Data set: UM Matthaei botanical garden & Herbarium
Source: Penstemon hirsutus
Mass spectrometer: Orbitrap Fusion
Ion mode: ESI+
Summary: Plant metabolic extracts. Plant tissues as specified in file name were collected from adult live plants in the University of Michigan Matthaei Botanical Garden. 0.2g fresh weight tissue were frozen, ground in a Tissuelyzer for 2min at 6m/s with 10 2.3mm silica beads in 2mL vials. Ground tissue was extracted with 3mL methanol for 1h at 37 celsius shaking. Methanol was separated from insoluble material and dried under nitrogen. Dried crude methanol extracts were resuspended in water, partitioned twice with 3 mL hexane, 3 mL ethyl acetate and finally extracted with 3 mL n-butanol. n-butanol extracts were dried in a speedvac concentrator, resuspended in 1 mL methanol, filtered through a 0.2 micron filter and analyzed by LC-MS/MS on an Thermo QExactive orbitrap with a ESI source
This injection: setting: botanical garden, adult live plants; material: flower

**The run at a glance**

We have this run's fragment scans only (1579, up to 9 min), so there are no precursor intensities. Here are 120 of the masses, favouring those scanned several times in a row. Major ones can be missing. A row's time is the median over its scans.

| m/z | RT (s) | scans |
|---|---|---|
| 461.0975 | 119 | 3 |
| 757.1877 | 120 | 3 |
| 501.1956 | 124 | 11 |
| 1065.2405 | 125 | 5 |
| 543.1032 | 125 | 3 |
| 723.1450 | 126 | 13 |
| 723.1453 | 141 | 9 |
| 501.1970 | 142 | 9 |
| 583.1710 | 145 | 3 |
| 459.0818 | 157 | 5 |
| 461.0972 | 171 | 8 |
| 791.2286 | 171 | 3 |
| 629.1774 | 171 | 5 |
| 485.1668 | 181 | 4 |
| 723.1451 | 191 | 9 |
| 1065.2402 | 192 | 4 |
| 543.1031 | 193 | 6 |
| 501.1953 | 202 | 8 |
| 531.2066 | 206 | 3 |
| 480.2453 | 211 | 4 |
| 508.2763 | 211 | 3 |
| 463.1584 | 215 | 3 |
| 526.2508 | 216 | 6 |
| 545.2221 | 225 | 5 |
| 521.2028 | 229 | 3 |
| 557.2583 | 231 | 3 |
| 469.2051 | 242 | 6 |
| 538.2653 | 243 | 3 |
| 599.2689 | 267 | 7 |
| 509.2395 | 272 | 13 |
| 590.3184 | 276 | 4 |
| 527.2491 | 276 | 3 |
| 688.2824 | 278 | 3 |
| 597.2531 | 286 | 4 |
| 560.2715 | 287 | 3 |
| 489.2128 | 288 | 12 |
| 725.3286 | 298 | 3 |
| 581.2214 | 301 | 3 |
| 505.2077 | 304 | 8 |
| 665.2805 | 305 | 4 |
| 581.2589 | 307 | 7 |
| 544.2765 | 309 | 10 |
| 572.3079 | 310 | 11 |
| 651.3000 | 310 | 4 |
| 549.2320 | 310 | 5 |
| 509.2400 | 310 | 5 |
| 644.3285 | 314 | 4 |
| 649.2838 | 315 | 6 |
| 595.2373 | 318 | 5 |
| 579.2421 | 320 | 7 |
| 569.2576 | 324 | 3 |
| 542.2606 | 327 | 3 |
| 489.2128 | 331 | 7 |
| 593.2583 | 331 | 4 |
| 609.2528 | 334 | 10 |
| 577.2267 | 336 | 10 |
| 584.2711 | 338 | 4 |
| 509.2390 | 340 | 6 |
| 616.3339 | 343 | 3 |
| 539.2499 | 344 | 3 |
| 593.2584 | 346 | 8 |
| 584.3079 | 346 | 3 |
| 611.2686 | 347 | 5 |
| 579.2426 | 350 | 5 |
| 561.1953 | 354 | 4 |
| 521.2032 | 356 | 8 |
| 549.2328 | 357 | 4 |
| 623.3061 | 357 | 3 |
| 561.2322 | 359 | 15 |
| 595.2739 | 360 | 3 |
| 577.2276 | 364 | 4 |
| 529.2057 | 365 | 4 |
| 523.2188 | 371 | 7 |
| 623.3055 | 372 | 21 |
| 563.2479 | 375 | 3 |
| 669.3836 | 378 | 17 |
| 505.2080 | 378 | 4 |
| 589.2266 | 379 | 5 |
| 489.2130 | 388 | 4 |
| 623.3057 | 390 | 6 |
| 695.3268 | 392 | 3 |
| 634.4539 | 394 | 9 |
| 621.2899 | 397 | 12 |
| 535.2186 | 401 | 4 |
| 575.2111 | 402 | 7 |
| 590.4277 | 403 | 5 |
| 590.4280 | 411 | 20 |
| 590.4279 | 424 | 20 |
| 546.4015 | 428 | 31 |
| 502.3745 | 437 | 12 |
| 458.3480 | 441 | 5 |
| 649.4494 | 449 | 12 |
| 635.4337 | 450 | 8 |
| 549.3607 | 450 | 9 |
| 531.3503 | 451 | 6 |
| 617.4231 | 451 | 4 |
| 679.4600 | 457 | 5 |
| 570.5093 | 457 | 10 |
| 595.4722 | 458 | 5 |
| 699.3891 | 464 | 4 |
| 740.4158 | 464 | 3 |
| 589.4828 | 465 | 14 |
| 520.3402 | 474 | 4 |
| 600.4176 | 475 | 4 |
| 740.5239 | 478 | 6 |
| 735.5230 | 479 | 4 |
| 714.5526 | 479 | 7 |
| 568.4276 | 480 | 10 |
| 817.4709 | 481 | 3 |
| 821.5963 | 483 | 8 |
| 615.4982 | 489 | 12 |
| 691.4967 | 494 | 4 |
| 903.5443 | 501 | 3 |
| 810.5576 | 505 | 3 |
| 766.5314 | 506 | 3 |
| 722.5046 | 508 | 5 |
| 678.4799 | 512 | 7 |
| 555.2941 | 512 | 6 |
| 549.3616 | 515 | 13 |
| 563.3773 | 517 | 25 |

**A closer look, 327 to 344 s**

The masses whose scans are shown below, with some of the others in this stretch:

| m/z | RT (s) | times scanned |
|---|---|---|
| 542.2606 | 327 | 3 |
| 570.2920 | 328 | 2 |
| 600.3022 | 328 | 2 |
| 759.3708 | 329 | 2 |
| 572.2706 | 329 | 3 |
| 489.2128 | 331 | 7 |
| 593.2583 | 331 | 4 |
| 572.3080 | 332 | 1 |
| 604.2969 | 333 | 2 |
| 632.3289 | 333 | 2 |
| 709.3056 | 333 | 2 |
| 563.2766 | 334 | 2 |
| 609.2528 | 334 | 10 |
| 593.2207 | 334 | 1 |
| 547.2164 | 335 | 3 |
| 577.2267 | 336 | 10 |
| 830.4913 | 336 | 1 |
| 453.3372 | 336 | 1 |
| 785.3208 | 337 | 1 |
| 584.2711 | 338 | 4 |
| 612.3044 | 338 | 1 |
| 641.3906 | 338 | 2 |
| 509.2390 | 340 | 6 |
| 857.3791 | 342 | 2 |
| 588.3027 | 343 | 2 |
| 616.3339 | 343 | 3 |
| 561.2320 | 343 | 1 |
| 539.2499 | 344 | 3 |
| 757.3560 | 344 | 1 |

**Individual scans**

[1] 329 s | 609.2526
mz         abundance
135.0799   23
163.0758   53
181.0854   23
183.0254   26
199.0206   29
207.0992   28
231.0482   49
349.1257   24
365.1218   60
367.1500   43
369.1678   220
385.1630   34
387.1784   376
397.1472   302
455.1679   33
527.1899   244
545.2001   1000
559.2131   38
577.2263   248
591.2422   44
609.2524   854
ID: C28H42NaO13+; most likely C28H42O13 as [M+Na]+. No structure assigned. Likely class: Prenol lipids.
Assigned peaks:
- 163.0758 C10H11O2+
- 231.0482 C7H12NaO7+
- 365.1218 C16H22NaO8+
- 369.1678 C20H26NaO5+
- 387.1784 C20H28NaO6+
- 397.1472 C17H26NaO9+
- 577.2263 C27H38NaO12+ (CH4O lost)
- 591.2422 C28H40NaO12+ (H2O lost)
- 609.2524 precursor

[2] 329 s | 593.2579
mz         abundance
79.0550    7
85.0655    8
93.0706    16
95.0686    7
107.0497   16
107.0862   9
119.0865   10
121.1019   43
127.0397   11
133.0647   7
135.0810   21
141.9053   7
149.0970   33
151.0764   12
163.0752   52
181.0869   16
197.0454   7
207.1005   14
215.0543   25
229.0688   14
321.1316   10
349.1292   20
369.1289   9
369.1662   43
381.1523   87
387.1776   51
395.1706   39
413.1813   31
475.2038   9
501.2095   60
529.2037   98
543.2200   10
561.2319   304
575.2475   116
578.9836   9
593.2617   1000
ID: C28H42NaO12+; most likely C28H42O12 as [M+Na]+. No structure assigned.
Assigned peaks:
- 93.0706 C7H9+
- 107.0497 C7H7O+
- 121.1019 C9H13+
- 135.0810 C9H11O+
- 149.0970 C10H13O+
- 163.0752 C10H11O2+
- 181.0869 C10H13O3+
- 207.1005 C10H16NaO3+
- 229.0688 C8H14NaO6+
- 349.1292 C18H21O7+
- 369.1662 C20H26NaO5+
- 381.1523 C17H26NaO8+
- 387.1776 C20H28NaO6+
- 395.1706 C20H27O8+ (C8H15NaO4 lost)
- 413.1813 C20H29O9+ (C8H13NaO3 lost)
- 501.2095 C25H34NaO9+ (C3H8O3 lost)
- 561.2319 C27H38NaO11+ (CH4O lost)
- 575.2475 C28H40NaO11+ (H2O lost)
- 593.2617 precursor

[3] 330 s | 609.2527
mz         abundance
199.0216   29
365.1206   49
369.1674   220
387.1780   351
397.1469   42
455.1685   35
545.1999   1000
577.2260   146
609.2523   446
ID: C28H42NaO13+; most likely C28H42O13 as [M+Na]+. No structure assigned. Likely class: Prenol lipids.
Assigned peaks:
- 365.1206 C16H22NaO8+
- 369.1674 C20H26NaO5+
- 387.1780 C20H28NaO6+
- 397.1469 C17H26NaO9+
- 577.2260 C27H38NaO12+ (CH4O lost)
- 609.2523 precursor

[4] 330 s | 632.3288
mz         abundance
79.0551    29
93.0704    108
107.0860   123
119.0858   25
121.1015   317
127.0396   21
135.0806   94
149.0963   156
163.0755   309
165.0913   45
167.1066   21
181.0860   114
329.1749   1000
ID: Formula candidates: C30H50NO13+ 0.61. The first would be C30H46O13 as [M+NH4]+. Assuming C30H50NO13+: peaks explained: 329.1749 C20H25O4+, 181.0860 C10H13O3+, 165.0913 C10H13O2+, 163.0755 C10H11O2+, 149.0963 C10H13O+, 135.0806 C9H11O+, 121.1015 C9H13+, 107.0860 C8H11+, 93.0704 C7H9+.

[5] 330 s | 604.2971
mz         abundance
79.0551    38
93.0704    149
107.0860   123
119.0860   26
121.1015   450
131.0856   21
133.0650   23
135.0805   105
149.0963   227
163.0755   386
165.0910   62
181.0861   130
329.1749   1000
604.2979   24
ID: Appears at about the same time as scan 1, and the two masses fit one molecule, C28H42O13, as [M+Na]+ there and [M+NH4]+ here. The ion is then C28H46NO13+.
Assigned peaks:
- 93.0704 C7H9+
- 107.0860 C8H11+
- 121.1015 C9H13+
- 135.0805 C9H11O+
- 149.0963 C10H13O+
- 163.0755 C10H11O2+
- 165.0910 C10H13O2+
- 181.0861 C10H13O3+
- 329.1749 C20H25O4+
- 604.2979 precursor

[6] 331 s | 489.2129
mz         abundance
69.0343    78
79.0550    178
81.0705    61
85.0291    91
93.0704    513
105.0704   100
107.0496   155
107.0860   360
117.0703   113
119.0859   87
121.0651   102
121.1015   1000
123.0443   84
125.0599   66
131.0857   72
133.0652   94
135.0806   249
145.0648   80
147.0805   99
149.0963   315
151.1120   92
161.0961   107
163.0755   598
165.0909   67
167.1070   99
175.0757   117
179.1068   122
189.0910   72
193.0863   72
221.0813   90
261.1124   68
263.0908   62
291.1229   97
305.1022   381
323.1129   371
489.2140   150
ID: The ion is C26H33O9+.
Assigned peaks:
- 69.0343 C4H5O+
- 79.0550 C6H7+
- 81.0705 C6H9+
- 85.0291 C4H5O2+
- 93.0704 C7H9+
- 105.0704 C8H9+
- 107.0496 C7H7O+
- 107.0860 C8H11+
- 117.0703 C9H9+
- 119.0859 C9H11+
- 121.0651 C8H9O+
- 121.1015 C9H13+
- 123.0443 C7H7O2+
- 125.0599 C7H9O2+
- 131.0857 C10H11+
- 133.0652 C9H9O+
- 135.0806 C9H11O+
- 145.0648 C10H9O+
- 147.0805 C10H11O+
- 149.0963 C10H13O+
- 151.1120 C10H15O+
- 161.0961 C11H13O+
- 163.0755 C10H11O2+
- 165.0909 C10H13O2+
- 167.1070 C10H15O2+
- 175.0757 C11H11O2+
- 179.1068 C11H15O2+
- 189.0910 C12H13O2+
- 193.0863 C11H13O3+
- 221.0813 C12H13O4+
- 261.1124 C15H17O4+
- 263.0908 C14H15O5+
- 291.1229 C16H19O5+ (C10H14O4 lost)
- 305.1022 C16H17O6+ (C10H16O3 lost)
- 323.1129 C16H19O7+ (C10H14O2 lost)
- 489.2140 precursor

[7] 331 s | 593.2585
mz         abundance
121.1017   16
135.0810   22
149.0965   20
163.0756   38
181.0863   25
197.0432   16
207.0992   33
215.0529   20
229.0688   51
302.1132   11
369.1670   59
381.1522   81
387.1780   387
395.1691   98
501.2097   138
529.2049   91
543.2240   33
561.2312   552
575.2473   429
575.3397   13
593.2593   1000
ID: C28H42NaO12+; most likely C28H42O12 as [M+Na]+. No structure assigned. Likely class: Prenol lipids.
Assigned peaks:
- 135.0810 C9H11O+
- 163.0756 C10H11O2+
- 181.0863 C10H13O3+
- 207.0992 C10H16NaO3+
- 229.0688 C8H14NaO6+
- 369.1670 C20H26NaO5+
- 381.1522 C17H26NaO8+
- 387.1780 C20H28NaO6+
- 501.2097 C25H34NaO9+ (C3H8O3 lost)
- 561.2312 C27H38NaO11+ (CH4O lost)
- 575.2473 C28H40NaO11+ (H2O lost)
- 593.2593 precursor

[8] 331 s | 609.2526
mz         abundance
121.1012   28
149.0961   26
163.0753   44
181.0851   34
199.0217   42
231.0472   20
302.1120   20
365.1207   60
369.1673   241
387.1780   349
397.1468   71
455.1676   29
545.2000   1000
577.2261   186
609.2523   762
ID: C28H42NaO13+; most likely C28H42O13 as [M+Na]+. No structure assigned. Likely class: Prenol lipids.
Assigned peaks:
- 163.0753 C10H11O2+
- 199.0217 C6H8NaO6+
- 365.1207 C16H22NaO8+
- 369.1673 C20H26NaO5+
- 387.1780 C20H28NaO6+
- 397.1468 C17H26NaO9+
- 577.2261 C27H38NaO12+ (CH4O lost)
- 609.2523 precursor

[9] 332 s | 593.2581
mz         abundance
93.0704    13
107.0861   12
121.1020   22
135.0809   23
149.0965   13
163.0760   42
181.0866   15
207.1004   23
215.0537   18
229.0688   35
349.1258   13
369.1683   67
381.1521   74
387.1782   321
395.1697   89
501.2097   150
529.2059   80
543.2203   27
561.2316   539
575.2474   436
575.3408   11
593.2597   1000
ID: C28H42NaO12+; most likely C28H42O12 as [M+Na]+. No structure assigned. Likely class: Prenol lipids.
Assigned peaks:
- 121.1020 C9H13+
- 135.0809 C9H11O+
- 163.0760 C10H11O2+
- 207.1004 C10H16NaO3+
- 229.0688 C8H14NaO6+
- 369.1683 C20H26NaO5+
- 381.1521 C17H26NaO8+
- 387.1782 C20H28NaO6+
- 501.2097 C25H34NaO9+ (C3H8O3 lost)
- 561.2316 C27H38NaO11+ (CH4O lost)
- 575.2474 C28H40NaO11+ (H2O lost)
- 593.2597 precursor

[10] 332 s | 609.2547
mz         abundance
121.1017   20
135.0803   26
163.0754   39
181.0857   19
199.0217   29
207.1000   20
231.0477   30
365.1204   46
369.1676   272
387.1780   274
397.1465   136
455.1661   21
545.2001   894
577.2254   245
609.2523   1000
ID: C28H42NaO13+; most likely C28H42O13 as [M+Na]+. No structure assigned. Likely class: Prenol lipids.
Assigned peaks:
- 163.0754 C10H11O2+
- 365.1204 C16H22NaO8+
- 369.1676 C20H26NaO5+
- 387.1780 C20H28NaO6+
- 397.1465 C17H26NaO9+
- 577.2254 C27H38NaO12+ (CH4O lost)
- 609.2523 precursor

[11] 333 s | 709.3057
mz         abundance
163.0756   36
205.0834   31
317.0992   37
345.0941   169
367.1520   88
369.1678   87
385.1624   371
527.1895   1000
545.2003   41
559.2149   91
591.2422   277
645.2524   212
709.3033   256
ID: Tentative composition C35H49O15+. A better scan would help confirm this.

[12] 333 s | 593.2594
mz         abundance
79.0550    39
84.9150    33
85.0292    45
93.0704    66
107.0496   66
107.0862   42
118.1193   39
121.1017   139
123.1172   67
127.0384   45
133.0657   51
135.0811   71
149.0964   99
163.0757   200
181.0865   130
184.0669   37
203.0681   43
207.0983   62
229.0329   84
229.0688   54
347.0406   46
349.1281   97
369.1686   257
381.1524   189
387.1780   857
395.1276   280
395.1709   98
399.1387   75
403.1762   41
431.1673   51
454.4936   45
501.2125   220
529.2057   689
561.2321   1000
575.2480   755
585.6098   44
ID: C28H42NaO12+; most likely C28H42O12 as [M+Na]+. No structure assigned. Likely class: Prenol lipids.
Assigned peaks:
- 85.0292 C4H5O2+
- 93.0704 C7H9+
- 107.0496 C7H7O+
- 107.0862 C8H11+
- 121.1017 C9H13+
- 123.1172 C9H15+
- 127.0384 C6H7O3+
- 133.0657 C9H9O+
- 135.0811 C9H11O+
- 149.0964 C10H13O+
- 163.0757 C10H11O2+
- 181.0865 C10H13O3+
- 203.0681 C10H12NaO3+
- 229.0329 C7H10NaO7+
- 229.0688 C8H14NaO6+
- 369.1686 C20H26NaO5+
- 381.1524 C17H26NaO8+
- 387.1780 C20H28NaO6+
- 395.1709 C20H27O8+ (C8H15NaO4 lost)
- 403.1762 C22H27O7+
- 431.1673 C21H28NaO8+ (C7H14O4 lost)
- 561.2321 C27H38NaO11+ (CH4O lost)
- 575.2480 C28H40NaO11+ (H2O lost)

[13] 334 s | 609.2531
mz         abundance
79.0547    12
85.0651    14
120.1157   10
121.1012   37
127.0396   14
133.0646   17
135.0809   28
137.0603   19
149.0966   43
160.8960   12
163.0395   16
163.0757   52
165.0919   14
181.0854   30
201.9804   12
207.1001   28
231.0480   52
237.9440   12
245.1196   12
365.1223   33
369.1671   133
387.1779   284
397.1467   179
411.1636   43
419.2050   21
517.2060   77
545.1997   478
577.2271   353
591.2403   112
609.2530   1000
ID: C28H42NaO13+; most likely C28H42O13 as [M+Na]+. No structure assigned. Likely class: Prenol lipids.
Assigned peaks:
- 121.1012 C9H13+
- 135.0809 C9H11O+
- 137.0603 C8H9O2+
- 149.0966 C10H13O+
- 163.0757 C10H11O2+
- 181.0854 C10H13O3+
- 207.1001 C10H16NaO3+
- 231.0480 C7H12NaO7+
- 369.1671 C20H26NaO5+
- 387.1779 C20H28NaO6+
- 397.1467 C17H26NaO9+
- 419.2050 C21H32NaO7+ (C7H10O6 lost)
- 577.2271 C27H38NaO12+ (CH4O lost)
- 591.2403 C28H40NaO12+ (H2O lost)
- 609.2530 precursor

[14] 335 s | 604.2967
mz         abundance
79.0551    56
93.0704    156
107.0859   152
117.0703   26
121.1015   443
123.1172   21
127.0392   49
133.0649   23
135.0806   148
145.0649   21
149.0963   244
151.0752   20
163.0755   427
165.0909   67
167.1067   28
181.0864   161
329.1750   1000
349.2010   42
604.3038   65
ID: Comes out with scan 1, and the two masses fit one molecule, C28H42O13, as [M+Na]+ there and [M+NH4]+ here. The ion is then C28H46NO13+.
Assigned peaks:
- 79.0551 C6H7+
- 93.0704 C7H9+
- 107.0859 C8H11+
- 121.1015 C9H13+
- 127.0392 C6H7O3+
- 135.0806 C9H11O+
- 149.0963 C10H13O+
- 163.0755 C10H11O2+
- 165.0909 C10H13O2+
- 181.0864 C10H13O3+
- 329.1750 C20H25O4+
- 349.2010 C20H29O5+
- 604.3038 precursor

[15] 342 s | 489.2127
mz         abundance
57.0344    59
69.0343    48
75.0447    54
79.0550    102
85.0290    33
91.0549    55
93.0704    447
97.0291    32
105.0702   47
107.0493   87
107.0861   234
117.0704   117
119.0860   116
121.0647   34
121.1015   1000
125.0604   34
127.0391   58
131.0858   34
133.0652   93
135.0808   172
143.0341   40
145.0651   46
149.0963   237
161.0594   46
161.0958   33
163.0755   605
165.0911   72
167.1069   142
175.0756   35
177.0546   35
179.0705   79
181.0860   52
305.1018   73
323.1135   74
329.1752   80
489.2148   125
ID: The ion is C26H33O9+. Likely class: Prenol lipids.
Assigned peaks:
- 57.0344 C3H5O+
- 69.0343 C4H5O+
- 75.0447 C3H7O2+
- 79.0550 C6H7+
- 91.0549 C7H7+
- 93.0704 C7H9+
- 105.0702 C8H9+
- 107.0493 C7H7O+
- 107.0861 C8H11+
- 117.0704 C9H9+
- 119.0860 C9H11+
- 121.1015 C9H13+
- 127.0391 C6H7O3+
- 133.0652 C9H9O+
- 135.0808 C9H11O+
- 143.0341 C6H7O4+
- 145.0651 C10H9O+
- 149.0963 C10H13O+
- 161.0594 C10H9O2+
- 163.0755 C10H11O2+
- 165.0911 C10H13O2+
- 167.1069 C10H15O2+
- 179.0705 C10H11O3+
- 181.0860 C10H13O3+
- 305.1018 C16H17O6+ (C10H16O3 lost)
- 323.1135 C16H19O7+ (C10H14O2 lost)
- 329.1752 C20H25O4+ (C6H8O5 lost)
- 489.2148 precursor

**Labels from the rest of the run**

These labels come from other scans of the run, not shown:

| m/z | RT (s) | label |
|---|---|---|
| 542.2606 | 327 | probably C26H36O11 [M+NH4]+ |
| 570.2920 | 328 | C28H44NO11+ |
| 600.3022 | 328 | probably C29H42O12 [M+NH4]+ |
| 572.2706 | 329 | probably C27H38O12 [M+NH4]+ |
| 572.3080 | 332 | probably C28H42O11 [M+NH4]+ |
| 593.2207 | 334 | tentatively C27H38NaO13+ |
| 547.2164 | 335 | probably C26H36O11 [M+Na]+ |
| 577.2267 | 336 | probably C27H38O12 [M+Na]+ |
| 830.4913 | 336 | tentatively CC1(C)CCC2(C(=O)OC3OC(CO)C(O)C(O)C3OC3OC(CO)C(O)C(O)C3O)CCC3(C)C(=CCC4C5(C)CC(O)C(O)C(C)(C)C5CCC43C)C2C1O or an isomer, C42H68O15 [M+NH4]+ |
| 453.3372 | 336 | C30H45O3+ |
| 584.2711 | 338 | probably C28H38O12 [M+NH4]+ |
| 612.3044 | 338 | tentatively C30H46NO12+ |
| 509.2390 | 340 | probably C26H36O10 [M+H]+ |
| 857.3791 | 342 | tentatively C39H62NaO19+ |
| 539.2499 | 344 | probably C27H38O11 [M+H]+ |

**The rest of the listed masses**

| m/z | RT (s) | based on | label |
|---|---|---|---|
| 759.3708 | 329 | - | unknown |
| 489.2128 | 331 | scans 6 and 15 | C26H33O9+ |
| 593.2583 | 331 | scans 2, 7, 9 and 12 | probably C28H42O12 [M+Na]+ |
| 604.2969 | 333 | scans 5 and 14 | probably C28H42O13 [M+NH4]+ |
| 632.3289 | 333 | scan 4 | unknown |
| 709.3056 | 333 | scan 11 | tentatively C35H49O15+ |
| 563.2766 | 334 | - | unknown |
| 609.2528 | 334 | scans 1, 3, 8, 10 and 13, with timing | probably [M+Na]+ of the molecule that gives 604.2969 (C28H42O13) |
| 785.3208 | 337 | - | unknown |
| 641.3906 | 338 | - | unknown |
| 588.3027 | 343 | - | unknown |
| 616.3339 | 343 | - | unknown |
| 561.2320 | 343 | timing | probably [M+Na]+ of the molecule that gives 539.2499 (C27H38O11) |
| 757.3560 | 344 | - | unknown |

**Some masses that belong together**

- At 333 s, 2 masses probably come from one molecule, C28H42O13: 604.2969 [M+NH4]+ and 609.2528 [M+Na]+.
- At 344 s, 2 masses probably come from one molecule, C27H38O11: 539.2499 [M+H]+ and 561.2320 [M+Na]+.